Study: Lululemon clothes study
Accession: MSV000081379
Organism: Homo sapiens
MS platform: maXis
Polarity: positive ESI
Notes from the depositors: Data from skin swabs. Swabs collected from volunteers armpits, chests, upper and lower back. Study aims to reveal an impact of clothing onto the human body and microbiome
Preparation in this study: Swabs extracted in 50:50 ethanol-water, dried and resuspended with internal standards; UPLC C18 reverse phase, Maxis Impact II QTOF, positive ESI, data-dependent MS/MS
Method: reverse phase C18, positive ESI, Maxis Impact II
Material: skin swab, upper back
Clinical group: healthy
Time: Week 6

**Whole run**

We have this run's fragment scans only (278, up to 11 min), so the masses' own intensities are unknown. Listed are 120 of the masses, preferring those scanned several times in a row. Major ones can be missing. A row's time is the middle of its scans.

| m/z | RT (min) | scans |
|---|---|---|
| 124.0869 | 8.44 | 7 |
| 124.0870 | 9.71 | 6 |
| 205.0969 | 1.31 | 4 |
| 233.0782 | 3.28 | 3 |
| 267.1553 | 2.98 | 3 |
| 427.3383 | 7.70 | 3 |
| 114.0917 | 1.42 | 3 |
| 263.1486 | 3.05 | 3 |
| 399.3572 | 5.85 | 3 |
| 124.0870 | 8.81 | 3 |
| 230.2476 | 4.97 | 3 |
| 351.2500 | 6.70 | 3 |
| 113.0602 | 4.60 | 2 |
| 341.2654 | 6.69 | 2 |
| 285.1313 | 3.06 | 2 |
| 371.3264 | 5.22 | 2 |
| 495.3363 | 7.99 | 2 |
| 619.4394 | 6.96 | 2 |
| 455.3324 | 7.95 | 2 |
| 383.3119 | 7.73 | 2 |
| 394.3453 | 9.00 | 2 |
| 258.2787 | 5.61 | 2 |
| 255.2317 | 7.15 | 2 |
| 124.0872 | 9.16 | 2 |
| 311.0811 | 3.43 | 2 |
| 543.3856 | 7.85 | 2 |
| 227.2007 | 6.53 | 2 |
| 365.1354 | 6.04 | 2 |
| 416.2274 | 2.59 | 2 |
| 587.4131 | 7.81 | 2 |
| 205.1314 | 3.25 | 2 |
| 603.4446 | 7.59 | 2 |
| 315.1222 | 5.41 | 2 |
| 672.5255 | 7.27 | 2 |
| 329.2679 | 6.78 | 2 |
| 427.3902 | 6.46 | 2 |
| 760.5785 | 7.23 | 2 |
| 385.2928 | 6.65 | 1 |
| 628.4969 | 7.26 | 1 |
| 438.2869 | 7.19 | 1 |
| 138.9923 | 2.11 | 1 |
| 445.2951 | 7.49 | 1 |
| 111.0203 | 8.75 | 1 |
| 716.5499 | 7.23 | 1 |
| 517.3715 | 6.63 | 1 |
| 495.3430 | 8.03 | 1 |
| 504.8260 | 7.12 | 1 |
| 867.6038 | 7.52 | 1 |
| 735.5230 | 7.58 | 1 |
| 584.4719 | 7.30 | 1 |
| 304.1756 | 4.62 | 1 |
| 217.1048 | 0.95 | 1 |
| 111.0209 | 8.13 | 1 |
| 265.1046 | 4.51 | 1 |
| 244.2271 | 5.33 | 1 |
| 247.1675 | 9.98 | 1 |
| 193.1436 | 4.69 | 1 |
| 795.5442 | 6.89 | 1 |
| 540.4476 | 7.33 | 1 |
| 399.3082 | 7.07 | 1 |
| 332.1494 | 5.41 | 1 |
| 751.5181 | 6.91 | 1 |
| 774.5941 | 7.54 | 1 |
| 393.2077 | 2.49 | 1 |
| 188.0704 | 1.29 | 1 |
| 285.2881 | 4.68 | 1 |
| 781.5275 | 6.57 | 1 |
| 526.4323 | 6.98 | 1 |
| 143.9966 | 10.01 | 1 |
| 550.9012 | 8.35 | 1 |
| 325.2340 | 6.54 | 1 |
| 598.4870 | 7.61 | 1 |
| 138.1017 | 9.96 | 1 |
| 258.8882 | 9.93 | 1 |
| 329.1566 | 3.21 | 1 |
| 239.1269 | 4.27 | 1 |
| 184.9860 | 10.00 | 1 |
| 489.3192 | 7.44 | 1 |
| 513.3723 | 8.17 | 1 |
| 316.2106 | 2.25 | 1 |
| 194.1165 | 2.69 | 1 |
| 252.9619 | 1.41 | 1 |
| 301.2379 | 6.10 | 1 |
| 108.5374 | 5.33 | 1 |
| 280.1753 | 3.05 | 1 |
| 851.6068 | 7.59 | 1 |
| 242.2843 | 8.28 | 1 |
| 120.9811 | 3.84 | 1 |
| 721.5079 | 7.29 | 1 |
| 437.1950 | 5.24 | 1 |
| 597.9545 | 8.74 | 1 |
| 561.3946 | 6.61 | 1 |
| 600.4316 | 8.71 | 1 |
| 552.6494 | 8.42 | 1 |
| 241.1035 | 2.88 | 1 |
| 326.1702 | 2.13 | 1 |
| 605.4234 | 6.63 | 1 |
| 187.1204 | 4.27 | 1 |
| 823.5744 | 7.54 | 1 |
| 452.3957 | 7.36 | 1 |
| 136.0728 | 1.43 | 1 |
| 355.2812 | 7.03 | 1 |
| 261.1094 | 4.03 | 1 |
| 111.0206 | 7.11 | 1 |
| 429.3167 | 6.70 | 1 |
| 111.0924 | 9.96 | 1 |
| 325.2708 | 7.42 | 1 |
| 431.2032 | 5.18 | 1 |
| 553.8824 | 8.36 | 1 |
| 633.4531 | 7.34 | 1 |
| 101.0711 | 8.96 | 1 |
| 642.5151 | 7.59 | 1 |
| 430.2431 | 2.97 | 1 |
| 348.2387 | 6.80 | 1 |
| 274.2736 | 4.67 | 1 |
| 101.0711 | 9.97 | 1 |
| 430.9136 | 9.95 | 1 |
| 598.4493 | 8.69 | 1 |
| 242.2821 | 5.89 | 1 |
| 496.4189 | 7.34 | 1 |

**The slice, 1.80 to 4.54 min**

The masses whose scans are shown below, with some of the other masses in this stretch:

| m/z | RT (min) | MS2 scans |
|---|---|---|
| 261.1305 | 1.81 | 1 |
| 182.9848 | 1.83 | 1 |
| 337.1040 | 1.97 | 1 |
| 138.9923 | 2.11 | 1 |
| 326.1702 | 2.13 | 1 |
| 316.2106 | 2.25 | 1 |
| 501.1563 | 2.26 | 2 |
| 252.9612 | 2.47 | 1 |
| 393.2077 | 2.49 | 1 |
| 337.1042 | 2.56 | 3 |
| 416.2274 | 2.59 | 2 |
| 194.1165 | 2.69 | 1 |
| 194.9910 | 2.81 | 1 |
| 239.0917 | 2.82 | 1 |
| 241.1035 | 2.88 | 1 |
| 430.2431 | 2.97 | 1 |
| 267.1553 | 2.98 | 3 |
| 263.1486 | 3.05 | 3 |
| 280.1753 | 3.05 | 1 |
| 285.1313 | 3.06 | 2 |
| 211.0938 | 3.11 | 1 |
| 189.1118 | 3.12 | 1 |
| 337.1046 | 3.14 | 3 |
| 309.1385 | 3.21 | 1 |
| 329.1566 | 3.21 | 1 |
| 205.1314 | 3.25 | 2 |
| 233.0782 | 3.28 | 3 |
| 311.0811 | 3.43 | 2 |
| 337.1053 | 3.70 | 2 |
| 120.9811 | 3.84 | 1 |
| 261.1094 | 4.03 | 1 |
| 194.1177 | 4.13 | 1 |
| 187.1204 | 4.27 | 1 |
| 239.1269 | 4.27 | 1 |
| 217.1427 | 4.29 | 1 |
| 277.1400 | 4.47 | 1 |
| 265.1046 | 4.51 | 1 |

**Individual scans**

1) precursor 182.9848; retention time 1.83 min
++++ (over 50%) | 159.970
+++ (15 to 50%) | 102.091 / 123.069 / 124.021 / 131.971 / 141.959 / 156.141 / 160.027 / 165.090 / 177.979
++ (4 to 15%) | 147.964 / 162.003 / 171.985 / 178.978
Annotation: Likely inorganic or metal-containing ion. This scan alone may not settle the call.

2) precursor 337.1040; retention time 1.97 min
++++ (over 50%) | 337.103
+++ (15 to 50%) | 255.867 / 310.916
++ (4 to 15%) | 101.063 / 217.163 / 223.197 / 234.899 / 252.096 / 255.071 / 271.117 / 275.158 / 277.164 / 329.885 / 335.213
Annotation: The ion is C18H18NaO5+. This ion alone may not settle the call. Some main peaks are unassigned, so the spectrum may be mixed.

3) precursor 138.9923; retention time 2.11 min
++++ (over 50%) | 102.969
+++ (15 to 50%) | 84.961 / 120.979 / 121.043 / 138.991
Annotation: Likely calcium adduct ion: CaCH7O5+.

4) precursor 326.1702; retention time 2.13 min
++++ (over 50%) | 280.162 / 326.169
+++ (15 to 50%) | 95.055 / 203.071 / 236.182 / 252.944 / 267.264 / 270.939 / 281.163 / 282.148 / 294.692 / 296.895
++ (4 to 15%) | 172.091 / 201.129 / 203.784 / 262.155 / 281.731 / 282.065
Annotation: Tentative composition C15H24N3O5+. This scan alone may not settle the call.

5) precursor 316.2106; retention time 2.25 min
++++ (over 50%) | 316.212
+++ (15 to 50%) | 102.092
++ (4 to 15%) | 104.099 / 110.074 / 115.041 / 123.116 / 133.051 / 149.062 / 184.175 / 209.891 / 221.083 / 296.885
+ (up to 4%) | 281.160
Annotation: Ion C16H30NO5+, likely [M+H]+ of C16H29NO5; structure open. This scan alone may not settle the call.
Structure candidates for C16H29NO5 [M+H]+, most likely first: COC(=O)CCC(=O)OCCN1C(C)(C)CC(O)CC1(C)C: 9%; CC1(C)CC(OC(=O)CCCC(=O)O)CC(C)(C)N1CCO (in silico): 3%; something else: 88%
Assigned peaks: 316.212 = C16H30NO5+ (precursor); 133.051 = C5H9O4+; 123.116 = C9H15+; 102.092 = C5H12NO+

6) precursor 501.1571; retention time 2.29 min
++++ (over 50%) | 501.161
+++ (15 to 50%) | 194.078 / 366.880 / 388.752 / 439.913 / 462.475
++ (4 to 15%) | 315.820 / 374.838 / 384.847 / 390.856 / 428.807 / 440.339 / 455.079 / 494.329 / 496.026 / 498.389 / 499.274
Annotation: Tentative composition C20H30NaO13+. This ion alone may not settle the call. Some main peaks are unassigned, so the spectrum may be mixed.

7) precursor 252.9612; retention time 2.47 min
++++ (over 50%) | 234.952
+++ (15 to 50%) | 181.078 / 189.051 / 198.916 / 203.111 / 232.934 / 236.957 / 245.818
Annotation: Neutral losses: H2O to 234.952. Ranked ion formulas (unconfirmed): C8H11BrClO2+ 0.34. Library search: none.

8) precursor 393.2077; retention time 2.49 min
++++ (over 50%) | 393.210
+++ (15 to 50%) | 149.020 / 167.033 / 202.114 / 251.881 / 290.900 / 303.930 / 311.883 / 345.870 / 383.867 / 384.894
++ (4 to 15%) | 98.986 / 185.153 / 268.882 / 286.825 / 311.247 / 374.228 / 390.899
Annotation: The ion is C16H34NaO9+. This ion alone may not settle the call. Some main peaks are unassigned, so the spectrum may be mixed.

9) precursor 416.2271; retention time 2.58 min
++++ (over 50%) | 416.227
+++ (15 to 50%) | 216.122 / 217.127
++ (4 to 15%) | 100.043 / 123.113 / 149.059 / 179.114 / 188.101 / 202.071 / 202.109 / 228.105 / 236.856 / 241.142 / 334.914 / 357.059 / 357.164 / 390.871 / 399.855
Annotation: The ion is C20H34NO8+. This scan alone may not settle the call.

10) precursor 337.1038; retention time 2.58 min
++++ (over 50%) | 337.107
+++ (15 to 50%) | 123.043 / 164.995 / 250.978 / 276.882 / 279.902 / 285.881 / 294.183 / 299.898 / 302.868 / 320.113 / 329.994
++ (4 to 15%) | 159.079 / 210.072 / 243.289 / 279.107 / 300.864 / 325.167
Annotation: Tentative composition C18H18NaO5+. This ion alone may not settle the call. Some main peaks are unassigned, so the spectrum may be mixed.

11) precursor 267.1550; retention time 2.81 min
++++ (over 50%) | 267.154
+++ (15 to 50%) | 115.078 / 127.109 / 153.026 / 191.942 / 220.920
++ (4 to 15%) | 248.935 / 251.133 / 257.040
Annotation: Tentative composition C13H24NaO4+. This scan alone may not settle the call.

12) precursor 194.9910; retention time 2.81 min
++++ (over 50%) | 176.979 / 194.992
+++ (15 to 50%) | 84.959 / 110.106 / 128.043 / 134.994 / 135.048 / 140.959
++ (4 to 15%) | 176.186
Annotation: Likely inorganic or metal-containing ion.

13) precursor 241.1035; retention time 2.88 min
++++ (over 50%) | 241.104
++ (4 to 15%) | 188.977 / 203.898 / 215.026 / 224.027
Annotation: Tentative composition C10H18NaO5+. This ion alone may not settle the call.

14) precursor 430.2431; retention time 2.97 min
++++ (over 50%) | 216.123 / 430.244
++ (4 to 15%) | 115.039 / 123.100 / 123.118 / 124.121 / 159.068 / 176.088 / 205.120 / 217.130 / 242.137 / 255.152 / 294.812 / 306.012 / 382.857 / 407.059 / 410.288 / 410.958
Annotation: Tentatively COC(=O)CCC(=O)OCCN1C(C)(C)CC(OC(=O)CCC(=O)OC)CC1(C)C (C21H35NO8, [M+H]+). Likely class: Carboxylic acids and derivatives. This scan alone may not settle the call.
Structure candidates for C21H35NO8 [M+H]+, most likely first: COC(=O)CCC(=O)OCCN1C(C)(C)CC(OC(=O)CCC(=O)OC)CC1(C)C: 63%; something else: 37%
Assigned peaks: 430.244 = C21H36NO8+ (precursor); 242.137 = C12H20NO4+; 216.123 = C10H18NO4+; 123.118 = C9H15+; 115.039 = C5H7O3+

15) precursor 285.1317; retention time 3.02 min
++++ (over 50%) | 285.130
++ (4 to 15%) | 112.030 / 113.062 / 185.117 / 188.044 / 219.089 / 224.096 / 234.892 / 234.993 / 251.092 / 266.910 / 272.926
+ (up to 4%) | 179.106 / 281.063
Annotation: The ion is C12H22NaO6+. This ion alone may not settle the call.

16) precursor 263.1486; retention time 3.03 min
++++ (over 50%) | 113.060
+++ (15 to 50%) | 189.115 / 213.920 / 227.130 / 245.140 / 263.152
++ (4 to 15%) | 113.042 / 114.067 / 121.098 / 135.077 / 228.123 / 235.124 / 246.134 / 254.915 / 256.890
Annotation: A weak lead: MG 9:1;O2, C12H22O6, [M+H]+. This scan alone may not settle the call.
Assigned peaks: 263.152 = C12H23O6+ (precursor); 245.140 = C12H21O5+ loss of H2O; 227.130 = C12H19O4+ loss of 2 H2O; 113.060 = C6H9O2+

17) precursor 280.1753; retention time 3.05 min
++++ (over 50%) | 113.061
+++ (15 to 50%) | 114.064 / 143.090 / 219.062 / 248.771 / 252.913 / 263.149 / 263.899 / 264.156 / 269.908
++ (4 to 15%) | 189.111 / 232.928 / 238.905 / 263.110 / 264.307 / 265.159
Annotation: Comes out with scan 16, and the two masses fit one molecule, C12H22O6, as [M+H]+ there and [M+NH4]+ here. The ion is then C12H26NO6+.

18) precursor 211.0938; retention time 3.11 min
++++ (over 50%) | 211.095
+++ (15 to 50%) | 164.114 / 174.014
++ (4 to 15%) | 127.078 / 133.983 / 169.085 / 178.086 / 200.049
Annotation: Tentative composition C11H15O4+. This scan alone may not settle the call.

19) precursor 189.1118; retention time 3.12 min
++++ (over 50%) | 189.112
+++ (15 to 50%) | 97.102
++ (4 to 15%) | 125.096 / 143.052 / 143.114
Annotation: Ion C9H17O4+, likely [M+H]+ of C9H16O4; structure open.
Assigned peaks: 189.112 = C9H17O4+ (precursor); 125.096 = C8H13O+ loss of CH2O2 + H2O; 97.102 = C7H13+ loss of C2H4O4

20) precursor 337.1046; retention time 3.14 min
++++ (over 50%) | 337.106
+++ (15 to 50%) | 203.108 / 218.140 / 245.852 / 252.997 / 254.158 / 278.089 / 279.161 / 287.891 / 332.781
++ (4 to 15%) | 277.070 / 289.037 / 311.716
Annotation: Tentative composition C18H18NaO5+. This ion alone may not settle the call.

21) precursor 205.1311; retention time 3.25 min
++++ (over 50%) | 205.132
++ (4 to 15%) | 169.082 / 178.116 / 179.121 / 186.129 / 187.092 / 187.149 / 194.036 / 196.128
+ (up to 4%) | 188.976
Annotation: Tentative composition C10H18N2NaO+. This scan alone may not settle the call.

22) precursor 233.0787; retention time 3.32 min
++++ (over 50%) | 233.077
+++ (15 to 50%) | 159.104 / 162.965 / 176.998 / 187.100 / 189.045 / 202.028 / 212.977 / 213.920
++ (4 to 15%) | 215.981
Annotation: Tentative composition C11H14NaO4+. This ion alone may not settle the call.

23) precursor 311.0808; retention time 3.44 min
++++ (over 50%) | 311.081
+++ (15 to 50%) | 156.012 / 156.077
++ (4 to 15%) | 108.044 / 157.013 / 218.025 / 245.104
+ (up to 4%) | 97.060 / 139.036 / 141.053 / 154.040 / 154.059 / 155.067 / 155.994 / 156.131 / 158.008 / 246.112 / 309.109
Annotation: Tentatively Sulfadimethoxine, COc1cc(NS(=O)(=O)c2ccc(N)cc2)nc(OC)n1 (C12H14N4O4S, [M+H]+). Likely class: Benzene and substituted derivatives.
Structure candidates for C12H14N4O4S [M+H]+, most likely first: Sulfadimethoxine, COc1cc(NS(=O)(=O)c2ccc(N)cc2)nc(OC)n1: 58%; Sulfadoxine, COc1ncnc(NS(=O)(=O)c2ccc(N)cc2)c1OC: 21%; sulphamoprine, COc1cc(OC)nc(NS(=O)(=O)c2ccc(N)cc2)n1: 10%; something else: 11%
Assigned peaks: 311.081 = C12H15N4O4S+ (precursor); 245.104 = C12H13N4O2+ loss of H2O2S; 156.077 = C6H10N3O2+; 156.012 = C6H6NO2S+; 108.044 = C6H6NO+

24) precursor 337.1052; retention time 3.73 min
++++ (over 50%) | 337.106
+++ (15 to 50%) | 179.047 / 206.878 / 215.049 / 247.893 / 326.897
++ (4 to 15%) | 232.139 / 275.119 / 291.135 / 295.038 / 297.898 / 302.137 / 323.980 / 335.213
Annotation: Tentative composition C18H18NaO5+. This ion alone may not settle the call. Some main peaks are unassigned, so the spectrum may be mixed.

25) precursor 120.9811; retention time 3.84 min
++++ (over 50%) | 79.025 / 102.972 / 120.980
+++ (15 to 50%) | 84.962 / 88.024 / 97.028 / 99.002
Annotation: Likely calcium adduct ion: CaCH5O4+. This scan alone may not settle the call.

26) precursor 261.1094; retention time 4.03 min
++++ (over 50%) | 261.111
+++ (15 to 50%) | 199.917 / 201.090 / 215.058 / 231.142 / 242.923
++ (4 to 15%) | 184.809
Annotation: The ion is C13H18NaO4+. This ion alone may not settle the call.

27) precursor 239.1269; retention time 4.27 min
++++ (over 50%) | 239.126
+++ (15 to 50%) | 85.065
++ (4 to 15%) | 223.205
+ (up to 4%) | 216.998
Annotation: Ion C13H19O4+, likely [M+H]+ of C13H18O4; structure open. This scan alone may not settle the call.
Structure candidates for C13H18O4 [M+H]+, most likely first: 1-(2-hydroxypropoxy)propan-2-yl benzoate, CC(O)COCC(C)OC(=O)c1ccccc1: 31%; 1-(1-hydroxypropan-2-yloxy)propan-2-yl benzoate, CC(CO)OCC(C)OC(=O)c1ccccc1: 8%; something else: 61%
Assigned peaks: 239.126 = C13H19O4+ (precursor); 85.065 = C5H9O+

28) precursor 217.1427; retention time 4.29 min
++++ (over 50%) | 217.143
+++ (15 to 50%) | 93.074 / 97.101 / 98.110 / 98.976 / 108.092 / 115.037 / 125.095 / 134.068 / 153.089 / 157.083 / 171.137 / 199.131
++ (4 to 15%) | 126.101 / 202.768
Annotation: Tentative composition C11H21O4+.
Structure candidates for C11H20O4 [M+H]+, most likely first: azelaic acid monoethyl ester, CCOC(=O)CCCCCCCC(=O)O: 13%; Dimethyl azelate, COC(=O)CCCCCCCC(=O)OC: 5%; something else: 82%
Assigned peaks: 217.143 = C11H21O4+ (precursor); 199.131 = C11H19O3+ loss of H2O; 171.137 = C10H19O2+ loss of CH2O2; 153.089 = C9H13O2+; 125.095 = C8H13O+ loss of C3H8O3; 115.037 = C5H7O3+; 97.101 = C7H13+

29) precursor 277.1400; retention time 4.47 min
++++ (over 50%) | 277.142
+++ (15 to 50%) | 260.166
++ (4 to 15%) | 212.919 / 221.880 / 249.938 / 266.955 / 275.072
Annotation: Tentative composition C14H22NaO4+. This ion alone may not settle the call.

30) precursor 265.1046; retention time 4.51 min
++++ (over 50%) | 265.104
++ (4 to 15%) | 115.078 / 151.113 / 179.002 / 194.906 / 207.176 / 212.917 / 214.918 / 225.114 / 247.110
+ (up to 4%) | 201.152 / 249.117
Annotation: Tentative composition C12H18NaO5+. This ion alone may not settle the call.

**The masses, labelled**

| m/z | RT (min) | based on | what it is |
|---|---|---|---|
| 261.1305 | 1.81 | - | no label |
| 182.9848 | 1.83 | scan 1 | probably an inorganic or metal-containing ion |
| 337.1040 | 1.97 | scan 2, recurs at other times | probably C18H18NaO5+ (the spectrum may be mixed) (perhaps background, or a peak's tail) |
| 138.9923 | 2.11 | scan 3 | probably a calcium adduct ion |
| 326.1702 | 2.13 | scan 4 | tentatively C15H24N3O5+ |
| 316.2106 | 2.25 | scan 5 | probably C16H29NO5 [M+H]+ |
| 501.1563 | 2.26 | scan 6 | tentatively C20H30NaO13+ (the spectrum may be mixed) |
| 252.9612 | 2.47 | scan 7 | no label |
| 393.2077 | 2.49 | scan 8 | probably C16H34NaO9+ (the spectrum may be mixed) |
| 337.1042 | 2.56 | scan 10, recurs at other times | tentatively C18H18NaO5+ (the spectrum may be mixed) (perhaps background, or a peak's tail) |
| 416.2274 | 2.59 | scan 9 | probably C20H34NO8+ |
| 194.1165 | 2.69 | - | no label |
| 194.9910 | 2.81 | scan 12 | probably an inorganic or metal-containing ion |
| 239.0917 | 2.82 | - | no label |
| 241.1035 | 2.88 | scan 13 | tentatively C10H18NaO5+ |
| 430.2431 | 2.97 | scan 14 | tentatively COC(=O)CCC(=O)OCCN1C(C)(C)CC(OC(=O)CCC(=O)OC)CC1(C)C, C21H35NO8 [M+H]+, usually a lab contaminant |
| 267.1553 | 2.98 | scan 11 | tentatively C13H24NaO4+ |
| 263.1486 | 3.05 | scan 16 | tentatively MG 9:1;O2, C12H22O6 [M+H]+ |
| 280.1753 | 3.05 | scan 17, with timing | probably [M+NH4]+ of the molecule that gives 263.1486 (tentatively MG 9:1;O2) |
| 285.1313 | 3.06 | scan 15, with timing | probably [M+Na]+ of the molecule that gives 263.1486 (tentatively MG 9:1;O2) |
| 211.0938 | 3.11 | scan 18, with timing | tentatively C11H15O4+, though it may just be [M+Na]+ of the molecule that gives 189.1118 (C9H16O4) |
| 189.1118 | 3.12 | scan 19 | probably C9H16O4 [M+H]+ |
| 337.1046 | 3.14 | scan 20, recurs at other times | tentatively C18H18NaO5+ (perhaps background, or a peak's tail) |
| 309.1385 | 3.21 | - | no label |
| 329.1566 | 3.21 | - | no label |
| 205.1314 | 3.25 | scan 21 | tentatively C10H18N2NaO+ |
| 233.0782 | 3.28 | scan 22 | tentatively C11H14NaO4+ |
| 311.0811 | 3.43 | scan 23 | tentatively Sulfadimethoxine, C12H14N4O4S [M+H]+, often an added standard |
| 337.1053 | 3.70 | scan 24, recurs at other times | tentatively C18H18NaO5+ (the spectrum may be mixed) (perhaps background, or a peak's tail) |
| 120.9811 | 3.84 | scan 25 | probably a calcium adduct ion |
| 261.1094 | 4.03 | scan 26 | probably C13H18NaO4+ |
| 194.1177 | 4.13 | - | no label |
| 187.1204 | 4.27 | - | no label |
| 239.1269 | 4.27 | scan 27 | probably C13H18O4 [M+H]+ |
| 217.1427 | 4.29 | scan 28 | tentatively C11H21O4+ |
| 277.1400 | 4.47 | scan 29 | tentatively C14H22NaO4+ |
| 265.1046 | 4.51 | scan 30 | tentatively C12H18NaO5+ |

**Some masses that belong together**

- At 3.05 min, 3 masses probably come from one molecule, tentatively MG 9:1;O2 (C12H22O6): 263.1486 [M+H]+, 285.1313 [M+Na]+ and 280.1753 [M+NH4]+.